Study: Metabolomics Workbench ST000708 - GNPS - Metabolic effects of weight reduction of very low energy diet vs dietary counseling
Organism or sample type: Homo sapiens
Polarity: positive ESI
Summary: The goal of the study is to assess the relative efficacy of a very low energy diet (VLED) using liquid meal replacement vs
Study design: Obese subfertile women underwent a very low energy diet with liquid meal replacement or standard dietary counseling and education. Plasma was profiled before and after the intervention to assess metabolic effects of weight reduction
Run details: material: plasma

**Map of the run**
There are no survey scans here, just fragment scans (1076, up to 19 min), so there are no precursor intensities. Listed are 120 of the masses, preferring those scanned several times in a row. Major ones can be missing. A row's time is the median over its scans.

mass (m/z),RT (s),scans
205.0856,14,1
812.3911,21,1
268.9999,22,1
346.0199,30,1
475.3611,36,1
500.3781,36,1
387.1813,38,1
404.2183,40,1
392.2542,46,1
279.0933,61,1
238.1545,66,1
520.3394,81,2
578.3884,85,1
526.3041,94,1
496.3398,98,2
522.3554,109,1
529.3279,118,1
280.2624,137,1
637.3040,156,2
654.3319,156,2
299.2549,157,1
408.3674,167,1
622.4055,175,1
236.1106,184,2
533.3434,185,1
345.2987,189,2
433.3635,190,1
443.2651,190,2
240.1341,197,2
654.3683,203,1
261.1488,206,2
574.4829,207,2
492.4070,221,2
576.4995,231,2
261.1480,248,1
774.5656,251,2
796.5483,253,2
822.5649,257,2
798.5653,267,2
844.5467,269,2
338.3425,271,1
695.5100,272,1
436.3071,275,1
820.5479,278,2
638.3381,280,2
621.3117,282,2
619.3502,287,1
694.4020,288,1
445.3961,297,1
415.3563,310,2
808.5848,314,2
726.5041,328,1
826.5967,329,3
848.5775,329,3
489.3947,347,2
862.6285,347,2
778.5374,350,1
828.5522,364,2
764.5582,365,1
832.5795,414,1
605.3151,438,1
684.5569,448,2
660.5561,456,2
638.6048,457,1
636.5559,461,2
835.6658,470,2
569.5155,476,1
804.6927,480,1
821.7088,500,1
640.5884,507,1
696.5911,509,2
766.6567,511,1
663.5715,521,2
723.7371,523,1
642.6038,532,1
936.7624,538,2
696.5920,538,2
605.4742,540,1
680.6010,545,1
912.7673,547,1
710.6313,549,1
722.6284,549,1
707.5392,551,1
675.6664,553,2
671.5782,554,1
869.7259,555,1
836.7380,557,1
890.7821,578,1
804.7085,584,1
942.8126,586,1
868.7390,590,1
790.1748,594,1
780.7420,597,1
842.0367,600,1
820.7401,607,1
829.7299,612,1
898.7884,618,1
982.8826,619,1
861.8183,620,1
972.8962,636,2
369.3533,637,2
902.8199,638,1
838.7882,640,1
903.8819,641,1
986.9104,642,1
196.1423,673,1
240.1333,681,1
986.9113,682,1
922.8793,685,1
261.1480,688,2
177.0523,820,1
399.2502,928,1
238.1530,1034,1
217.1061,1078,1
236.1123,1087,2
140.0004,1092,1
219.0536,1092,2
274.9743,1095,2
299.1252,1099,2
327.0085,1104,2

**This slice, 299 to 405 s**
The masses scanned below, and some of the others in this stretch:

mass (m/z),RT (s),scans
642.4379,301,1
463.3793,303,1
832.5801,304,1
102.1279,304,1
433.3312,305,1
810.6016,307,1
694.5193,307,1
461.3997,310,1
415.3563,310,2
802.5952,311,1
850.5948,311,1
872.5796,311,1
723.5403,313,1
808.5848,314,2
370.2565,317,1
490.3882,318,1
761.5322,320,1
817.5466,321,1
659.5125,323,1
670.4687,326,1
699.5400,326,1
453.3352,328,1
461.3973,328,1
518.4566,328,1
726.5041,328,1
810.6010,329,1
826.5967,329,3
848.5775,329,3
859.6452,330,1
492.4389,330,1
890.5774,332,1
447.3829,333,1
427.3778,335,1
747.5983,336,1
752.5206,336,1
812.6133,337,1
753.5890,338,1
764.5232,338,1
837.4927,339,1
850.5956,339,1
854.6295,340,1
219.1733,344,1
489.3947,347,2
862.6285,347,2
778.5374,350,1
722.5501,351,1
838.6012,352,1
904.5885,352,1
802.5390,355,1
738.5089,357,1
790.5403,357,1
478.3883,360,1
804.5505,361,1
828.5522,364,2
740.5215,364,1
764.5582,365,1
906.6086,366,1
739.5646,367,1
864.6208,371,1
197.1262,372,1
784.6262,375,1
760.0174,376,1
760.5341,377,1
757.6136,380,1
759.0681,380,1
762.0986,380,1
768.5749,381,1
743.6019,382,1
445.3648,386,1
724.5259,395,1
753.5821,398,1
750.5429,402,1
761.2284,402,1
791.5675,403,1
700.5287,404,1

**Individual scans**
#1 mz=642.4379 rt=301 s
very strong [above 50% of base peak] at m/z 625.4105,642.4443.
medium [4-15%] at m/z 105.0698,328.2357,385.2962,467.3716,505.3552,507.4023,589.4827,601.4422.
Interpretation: Neutral losses: NH3 to 625.4105. By mass alone: 105.0698 C8H9+. No confident formula. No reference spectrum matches.

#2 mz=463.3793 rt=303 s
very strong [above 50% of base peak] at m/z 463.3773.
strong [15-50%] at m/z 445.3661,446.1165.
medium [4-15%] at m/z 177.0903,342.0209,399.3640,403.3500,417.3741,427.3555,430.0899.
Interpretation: Neutral losses: H2O to 445.3661, 2 H2O to 427.3555, CH2O2 to 417.3741. Ion formula probably C29H51O4+. Estimated probability 0.65.
Possible structures for C29H50O4 [M+H]+ (probability): Alpha-Tocospiro A, CC(=O)C1(O)C(C)=C(C)C(=O)C12CCC(C)(CCCC(C)CCCC(C)CCCC(C)C)O2: 0.18; CC(=O)C12OC(C)(CCCC(C)CCCC(C)CCCC(C)C)CCC1(O)C(=O)C(C)=C2C: 0.16; CC1=C(C)C(=O)C2(CCC(C)(O)CCCC(C)CCCC(C)CCCC(C)C)OC2(C)C1=O: 0.07; CC1=C2CCC(C)(CCCC(C)CCCC(C)CCCC(C)C)OC23OC3(C)C(C)(O)C1=O: 0.05; CCCCCCCCCCCCCCCCC(C)(O)CCC12OC1(C)C(=O)C(C)=C(C)C2=O: 0.04; not listed: 0.50

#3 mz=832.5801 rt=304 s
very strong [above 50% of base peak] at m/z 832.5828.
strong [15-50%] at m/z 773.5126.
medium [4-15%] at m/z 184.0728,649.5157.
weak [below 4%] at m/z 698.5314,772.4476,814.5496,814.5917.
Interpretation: Ion C46H84NNaO8P+, likely [M+Na]+ of C46H84NO8P; structure open. Estimated probability 0.79. Class: Glycerophospholipids.

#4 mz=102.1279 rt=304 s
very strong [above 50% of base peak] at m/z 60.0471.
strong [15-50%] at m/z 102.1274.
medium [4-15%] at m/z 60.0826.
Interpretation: Ion formula probably C6H16N+. Much of the strong signal is not assigned to this ion.

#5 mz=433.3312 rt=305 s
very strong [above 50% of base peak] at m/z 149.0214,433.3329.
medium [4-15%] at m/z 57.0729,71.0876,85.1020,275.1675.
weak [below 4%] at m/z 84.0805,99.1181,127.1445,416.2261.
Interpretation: Composition C27H45O4+; not identified further. A better scan would help confirm this.

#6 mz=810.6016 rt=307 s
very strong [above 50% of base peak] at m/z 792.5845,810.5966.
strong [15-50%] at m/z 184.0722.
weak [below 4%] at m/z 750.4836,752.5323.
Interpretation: Comes out with scan 3, and the two masses fit one molecule, C46H84NO8P, as [M+Na]+ there and [M+H]+ here. So this ion is probably C46H85NO8P+.

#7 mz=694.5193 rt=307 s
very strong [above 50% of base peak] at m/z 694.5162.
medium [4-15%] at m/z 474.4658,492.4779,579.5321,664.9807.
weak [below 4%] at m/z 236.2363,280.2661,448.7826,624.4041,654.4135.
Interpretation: Formula candidates: C38H73NNaO8+ 0.11. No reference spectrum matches.

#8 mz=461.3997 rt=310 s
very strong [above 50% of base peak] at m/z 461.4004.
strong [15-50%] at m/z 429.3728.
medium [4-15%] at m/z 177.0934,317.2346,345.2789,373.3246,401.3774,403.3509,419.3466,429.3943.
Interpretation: Neutral losses: CH4O to 429.3728, C2H4O2 to 401.3774. Ion formula probably C30H53O3+.

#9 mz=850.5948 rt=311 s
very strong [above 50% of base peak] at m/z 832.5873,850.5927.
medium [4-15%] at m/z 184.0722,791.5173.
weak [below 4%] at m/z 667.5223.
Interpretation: Likely the lipid PC 40:6;O (C48H84NO9P, [M+H]+). A better scan would help confirm this. Estimated probability 0.81.

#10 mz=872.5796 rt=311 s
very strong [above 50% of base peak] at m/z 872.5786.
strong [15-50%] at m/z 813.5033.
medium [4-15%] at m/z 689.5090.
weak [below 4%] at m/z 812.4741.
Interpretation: Appears at about the same time as scan 9, and the two masses fit one molecule, C48H84NO9P, as [M+H]+ there and [M+Na]+ here. Neutral losses: C3H9N to 813.5033. Likely the lipid PC 40:6;O (C48H84NO9P, [M+Na]+). Estimated probability 0.83.

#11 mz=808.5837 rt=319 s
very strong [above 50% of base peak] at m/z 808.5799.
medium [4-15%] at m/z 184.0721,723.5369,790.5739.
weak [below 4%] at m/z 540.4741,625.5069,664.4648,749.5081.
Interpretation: Neutral losses: H2O to 790.5739. Ion C46H83NO8P+, likely [M+H]+ of C46H82NO8P; structure open. Estimated probability 0.82. Class: Glycerophospholipids. A better scan would help confirm this.

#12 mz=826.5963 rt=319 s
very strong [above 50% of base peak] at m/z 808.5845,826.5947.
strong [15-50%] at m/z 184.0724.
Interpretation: Neutral losses: H2O to 808.5845. Ion C46H85NO9P+, likely [M+H]+ of C46H84NO9P; structure open. Estimated probability 0.84. Class: Glycerophospholipids.

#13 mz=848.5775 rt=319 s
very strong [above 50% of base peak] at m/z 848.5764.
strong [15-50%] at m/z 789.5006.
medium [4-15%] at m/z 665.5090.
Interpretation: Appears at about the same time as scan 12, and the two masses fit one molecule, C46H84NO9P, as [M+H]+ there and [M+Na]+ here. Neutral losses: C3H9N to 789.5006. Likely the lipid PC 38:4;O (C46H84NO9P, [M+Na]+). Estimated probability 0.88.

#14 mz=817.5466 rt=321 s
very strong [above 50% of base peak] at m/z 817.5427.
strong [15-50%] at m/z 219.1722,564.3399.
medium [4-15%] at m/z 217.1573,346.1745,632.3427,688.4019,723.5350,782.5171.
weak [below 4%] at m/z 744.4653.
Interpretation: Ion C48H73N4O7+, likely [M+NH4]+ of C48H69N3O7; structure open. Estimated probability 0.71. Class: Benzene and substituted derivatives.
Possible structures for C48H69N3O7 [M+NH4]+ (probability): CC(C)(C)c1cc(Cn2c(=O)n(Cc3cc(C(C)(C)C)c(O)c(C(C)(C)C)c3)c(=O)n(C(O)c3cc(C(C)(C)C)c(O)c(C(C)(C)C)c3)c2=O)cc(C(C)(C)C)c1O (in silico): 0.12; CC(C)(C)c1cc(Cn2c(=O)n(Cc3cc(C(C)(C)C)c(O)c(C(C)(C)C)c3)c(=O)n(Cc3cc(C(C)(C)C)c(O)c(C(C)(C)CO)c3)c2=O)cc(C(C)(C)C)c1O (in silico): 0.04; not listed: 0.84

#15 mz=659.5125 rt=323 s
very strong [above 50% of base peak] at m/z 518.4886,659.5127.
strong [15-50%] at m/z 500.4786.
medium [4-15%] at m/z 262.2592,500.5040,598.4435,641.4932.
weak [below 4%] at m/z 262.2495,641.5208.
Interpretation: Neutral losses: C2H8NO4P to 518.4886. Tentatively the lipid PE-Cer 34:2;O2 (C36H71N2O6P, [M+H]+). Estimated probability 0.51.

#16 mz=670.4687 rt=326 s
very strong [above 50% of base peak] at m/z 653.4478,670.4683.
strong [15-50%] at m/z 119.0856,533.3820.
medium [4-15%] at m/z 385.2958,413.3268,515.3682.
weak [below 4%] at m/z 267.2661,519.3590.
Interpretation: Ion formula probably C40H64NO7+. This spectrum alone may not be enough to confirm it.

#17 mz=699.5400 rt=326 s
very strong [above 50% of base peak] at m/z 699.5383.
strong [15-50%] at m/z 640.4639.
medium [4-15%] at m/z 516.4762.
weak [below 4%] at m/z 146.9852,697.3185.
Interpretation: Neutral losses: C3H9N to 640.4639. Ion C37H77N2NaO6P+, likely [M+Na]+ of C37H77N2O6P; structure open. Estimated probability 0.96.

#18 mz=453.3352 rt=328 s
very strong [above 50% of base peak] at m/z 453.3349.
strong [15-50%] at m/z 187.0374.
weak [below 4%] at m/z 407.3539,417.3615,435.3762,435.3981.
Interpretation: Formula candidates: C30H45O3+ 0.16. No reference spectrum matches.

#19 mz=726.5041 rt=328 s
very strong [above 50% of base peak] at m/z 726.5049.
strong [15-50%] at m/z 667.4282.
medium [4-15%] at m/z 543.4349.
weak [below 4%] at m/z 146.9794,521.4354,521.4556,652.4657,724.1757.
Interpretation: Lipid PC 30:1 (C38H74NO8P, [M+Na]+); chains and positions are not fixed. Estimated probability 0.97.

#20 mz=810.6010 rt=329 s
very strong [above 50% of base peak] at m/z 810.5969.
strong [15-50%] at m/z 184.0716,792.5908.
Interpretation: Neutral losses: H2O to 792.5908. Likely the lipid PC 38:4 (C46H84NO8P, [M+H]+). Estimated probability 0.82.

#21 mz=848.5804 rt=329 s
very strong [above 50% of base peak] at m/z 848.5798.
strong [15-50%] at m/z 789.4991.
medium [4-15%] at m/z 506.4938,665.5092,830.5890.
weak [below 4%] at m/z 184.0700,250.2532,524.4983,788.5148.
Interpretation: Elutes with scan 12, and the two masses fit one molecule, C46H84NO9P, as [M+H]+ there and [M+Na]+ here. Neutral losses: C3H9N to 789.4991. Likely the lipid PC 38:4;O (C46H84NO9P, [M+Na]+). Estimated probability 0.87.

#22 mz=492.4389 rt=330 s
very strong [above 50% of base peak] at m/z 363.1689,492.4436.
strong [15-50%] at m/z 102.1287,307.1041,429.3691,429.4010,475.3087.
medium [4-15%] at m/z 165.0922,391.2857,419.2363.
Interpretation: Ion formula probably C31H58NO3+. A better scan would help confirm this.

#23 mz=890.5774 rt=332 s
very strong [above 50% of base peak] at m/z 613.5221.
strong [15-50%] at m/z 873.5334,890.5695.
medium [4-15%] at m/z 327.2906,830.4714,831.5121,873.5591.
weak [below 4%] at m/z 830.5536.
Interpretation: Ion formula probably C46H85NO13P+. Another ion of the same compound would help confirm this. Estimated probability 0.70.

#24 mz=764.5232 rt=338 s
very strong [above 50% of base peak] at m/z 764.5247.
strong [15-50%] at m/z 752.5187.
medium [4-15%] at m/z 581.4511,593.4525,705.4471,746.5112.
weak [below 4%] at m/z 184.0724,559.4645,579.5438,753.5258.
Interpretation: Neutral losses: H2O to 746.5112, C3H9N to 705.4471. Ion formula probably C43H75NO8P+.

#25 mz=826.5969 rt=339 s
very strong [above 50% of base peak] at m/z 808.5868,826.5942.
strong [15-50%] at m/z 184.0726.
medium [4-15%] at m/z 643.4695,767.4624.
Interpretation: This mass peaks at the same time as that of scan 13, and the two masses fit one molecule, C46H84NO9P, as [M+Na]+ there and [M+H]+ here. Neutral losses: H2O to 808.5868. Likely the lipid PC 38:4;O (C46H84NO9P, [M+H]+). Another ion of the same compound would help confirm this. Estimated probability 0.79.

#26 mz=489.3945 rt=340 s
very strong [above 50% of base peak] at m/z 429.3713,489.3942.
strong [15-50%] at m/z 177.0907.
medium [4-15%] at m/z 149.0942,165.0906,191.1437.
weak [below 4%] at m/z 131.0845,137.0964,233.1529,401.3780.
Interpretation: Composition C31H53O4+; not identified further. Estimated probability 0.98.

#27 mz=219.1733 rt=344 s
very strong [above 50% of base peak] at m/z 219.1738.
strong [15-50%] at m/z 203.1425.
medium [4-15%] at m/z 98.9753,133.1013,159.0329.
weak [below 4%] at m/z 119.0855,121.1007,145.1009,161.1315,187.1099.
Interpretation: Composition C15H23O+; not identified further. Estimated probability 1.00.

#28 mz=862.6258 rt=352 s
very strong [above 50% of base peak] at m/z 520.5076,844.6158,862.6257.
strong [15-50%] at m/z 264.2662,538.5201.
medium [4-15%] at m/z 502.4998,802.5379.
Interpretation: Neutral losses: H2O to 844.6158, C12H20O10 to 538.5201. Tentatively the lipid Hex2Cer 34:1;O2 (C46H87NO13, [M+H]+). Estimated probability 0.67.

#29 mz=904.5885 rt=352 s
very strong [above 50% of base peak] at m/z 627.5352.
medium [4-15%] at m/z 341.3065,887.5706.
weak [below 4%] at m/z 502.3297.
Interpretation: Composition C47H87NO13P+; not identified further. Estimated probability 0.99. Class: Glycerophospholipids.

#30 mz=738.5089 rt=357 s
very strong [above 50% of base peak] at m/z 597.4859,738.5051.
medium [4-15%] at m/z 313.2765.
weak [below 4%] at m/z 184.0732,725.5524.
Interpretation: Ion C41H73NO8P+, likely [M+H]+ of C41H72NO8P; structure open. Estimated probability 0.99. Class: Glycerophospholipids.

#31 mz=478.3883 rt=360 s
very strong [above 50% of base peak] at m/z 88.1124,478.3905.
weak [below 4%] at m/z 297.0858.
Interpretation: By mass alone: 88.1124 C5H14N+. Formula candidates: C29H52NO4+ 0.41. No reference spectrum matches.

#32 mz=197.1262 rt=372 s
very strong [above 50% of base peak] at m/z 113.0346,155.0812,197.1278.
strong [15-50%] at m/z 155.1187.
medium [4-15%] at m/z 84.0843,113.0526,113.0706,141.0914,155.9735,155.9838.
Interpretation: By mass alone: 113.0706 C5H9N2O+. No confident formula. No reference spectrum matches.

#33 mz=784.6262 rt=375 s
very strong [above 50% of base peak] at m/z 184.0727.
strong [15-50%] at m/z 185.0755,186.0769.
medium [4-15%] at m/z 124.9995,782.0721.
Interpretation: Composition C45H87NO7P+; not identified further. Estimated probability 0.97. Class: Glycerophospholipids.

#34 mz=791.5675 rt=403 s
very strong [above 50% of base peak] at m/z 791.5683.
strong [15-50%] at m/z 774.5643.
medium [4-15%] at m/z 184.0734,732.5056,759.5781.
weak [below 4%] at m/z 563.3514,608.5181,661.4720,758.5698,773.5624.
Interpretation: Ion formula probably C45H80N2O7P+. Another ion of the same compound would help confirm this. Estimated probability 0.53.

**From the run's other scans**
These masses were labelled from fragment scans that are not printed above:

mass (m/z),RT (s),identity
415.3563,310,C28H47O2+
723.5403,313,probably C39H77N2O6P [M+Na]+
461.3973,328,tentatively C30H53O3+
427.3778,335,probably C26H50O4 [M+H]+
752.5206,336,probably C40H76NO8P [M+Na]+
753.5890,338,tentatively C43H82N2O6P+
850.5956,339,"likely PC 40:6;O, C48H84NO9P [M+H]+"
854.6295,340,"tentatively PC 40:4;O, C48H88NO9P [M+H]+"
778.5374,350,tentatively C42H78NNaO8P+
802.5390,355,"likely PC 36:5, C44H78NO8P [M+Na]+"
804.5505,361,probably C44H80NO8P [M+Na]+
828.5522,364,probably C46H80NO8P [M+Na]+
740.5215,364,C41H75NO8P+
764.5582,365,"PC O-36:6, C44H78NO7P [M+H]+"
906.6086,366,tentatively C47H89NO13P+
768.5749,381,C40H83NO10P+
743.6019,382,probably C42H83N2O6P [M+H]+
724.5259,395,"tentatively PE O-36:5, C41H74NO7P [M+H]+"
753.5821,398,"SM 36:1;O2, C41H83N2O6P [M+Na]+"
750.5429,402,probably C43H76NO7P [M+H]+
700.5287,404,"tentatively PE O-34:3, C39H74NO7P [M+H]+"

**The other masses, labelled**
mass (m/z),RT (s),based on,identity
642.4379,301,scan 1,unknown
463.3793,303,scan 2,tentatively C29H51O4+
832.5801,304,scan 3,probably C46H84NO8P [M+Na]+
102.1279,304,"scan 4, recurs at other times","tentatively C6H16N+ (the spectrum may be mixed) (perhaps background, or a peak's tail)"
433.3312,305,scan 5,probably C27H45O4+
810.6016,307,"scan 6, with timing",probably [M+H]+ of the molecule that gives 832.5801 (C46H84NO8P)
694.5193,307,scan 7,unknown
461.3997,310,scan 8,tentatively C30H53O3+
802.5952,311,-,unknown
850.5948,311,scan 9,"likely PC 40:6;O, C48H84NO9P [M+H]+"
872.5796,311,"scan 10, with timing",probably [M+Na]+ of the molecule that gives 850.5948 (likely PC 40:6;O)
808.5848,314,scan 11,probably C46H82NO8P [M+H]+
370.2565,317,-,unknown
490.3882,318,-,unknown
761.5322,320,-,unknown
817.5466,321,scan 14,probably C48H69N3O7 [M+NH4]+
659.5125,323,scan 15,"tentatively PE-Cer 34:2;O2, C36H71N2O6P [M+H]+"
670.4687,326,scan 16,tentatively C40H64NO7+
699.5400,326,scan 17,probably C37H77N2O6P [M+Na]+
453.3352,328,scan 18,unknown
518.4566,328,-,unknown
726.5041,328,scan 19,"PC 30:1, C38H74NO8P [M+Na]+"
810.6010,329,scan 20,"likely PC 38:4, C46H84NO8P [M+H]+"
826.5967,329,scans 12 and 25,"likely PC 38:4;O, C46H84NO9P [M+H]+"
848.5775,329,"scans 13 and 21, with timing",probably [M+Na]+ of the molecule that gives 826.5967 (likely PC 38:4;O)
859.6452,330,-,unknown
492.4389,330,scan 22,tentatively C31H58NO3+
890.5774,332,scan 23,tentatively C46H85NO13P+
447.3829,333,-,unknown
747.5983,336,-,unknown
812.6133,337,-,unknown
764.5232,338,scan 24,tentatively C43H75NO8P+
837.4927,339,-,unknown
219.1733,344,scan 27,C15H23O+
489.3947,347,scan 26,C31H53O4+
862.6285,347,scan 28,"tentatively Hex2Cer 34:1;O2, C46H87NO13 [M+H]+"
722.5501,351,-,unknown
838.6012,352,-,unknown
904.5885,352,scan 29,C47H87NO13P+
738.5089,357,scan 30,probably C41H72NO8P [M+H]+
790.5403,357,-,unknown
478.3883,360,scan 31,unknown
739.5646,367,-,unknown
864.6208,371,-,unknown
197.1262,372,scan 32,unknown
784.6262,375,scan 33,C45H87NO7P+
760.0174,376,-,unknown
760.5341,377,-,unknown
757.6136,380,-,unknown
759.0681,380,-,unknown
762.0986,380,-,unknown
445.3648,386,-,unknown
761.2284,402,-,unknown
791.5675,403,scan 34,tentatively C45H80N2O7P+

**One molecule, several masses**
- At 304 s, 2 masses probably come from one molecule, C46H84NO8P: 832.5801 [M+Na]+ and 810.6016 [M+H]+.
- At 311 s, 2 masses probably come from one molecule, likely PC 40:6;O (C48H84NO9P): 850.5948 [M+H]+ and 872.5796 [M+Na]+.
- At 329 s, 2 masses probably come from one molecule, likely PC 38:4;O (C46H84NO9P): 826.5967 [M+H]+ and 848.5775 [M+Na]+.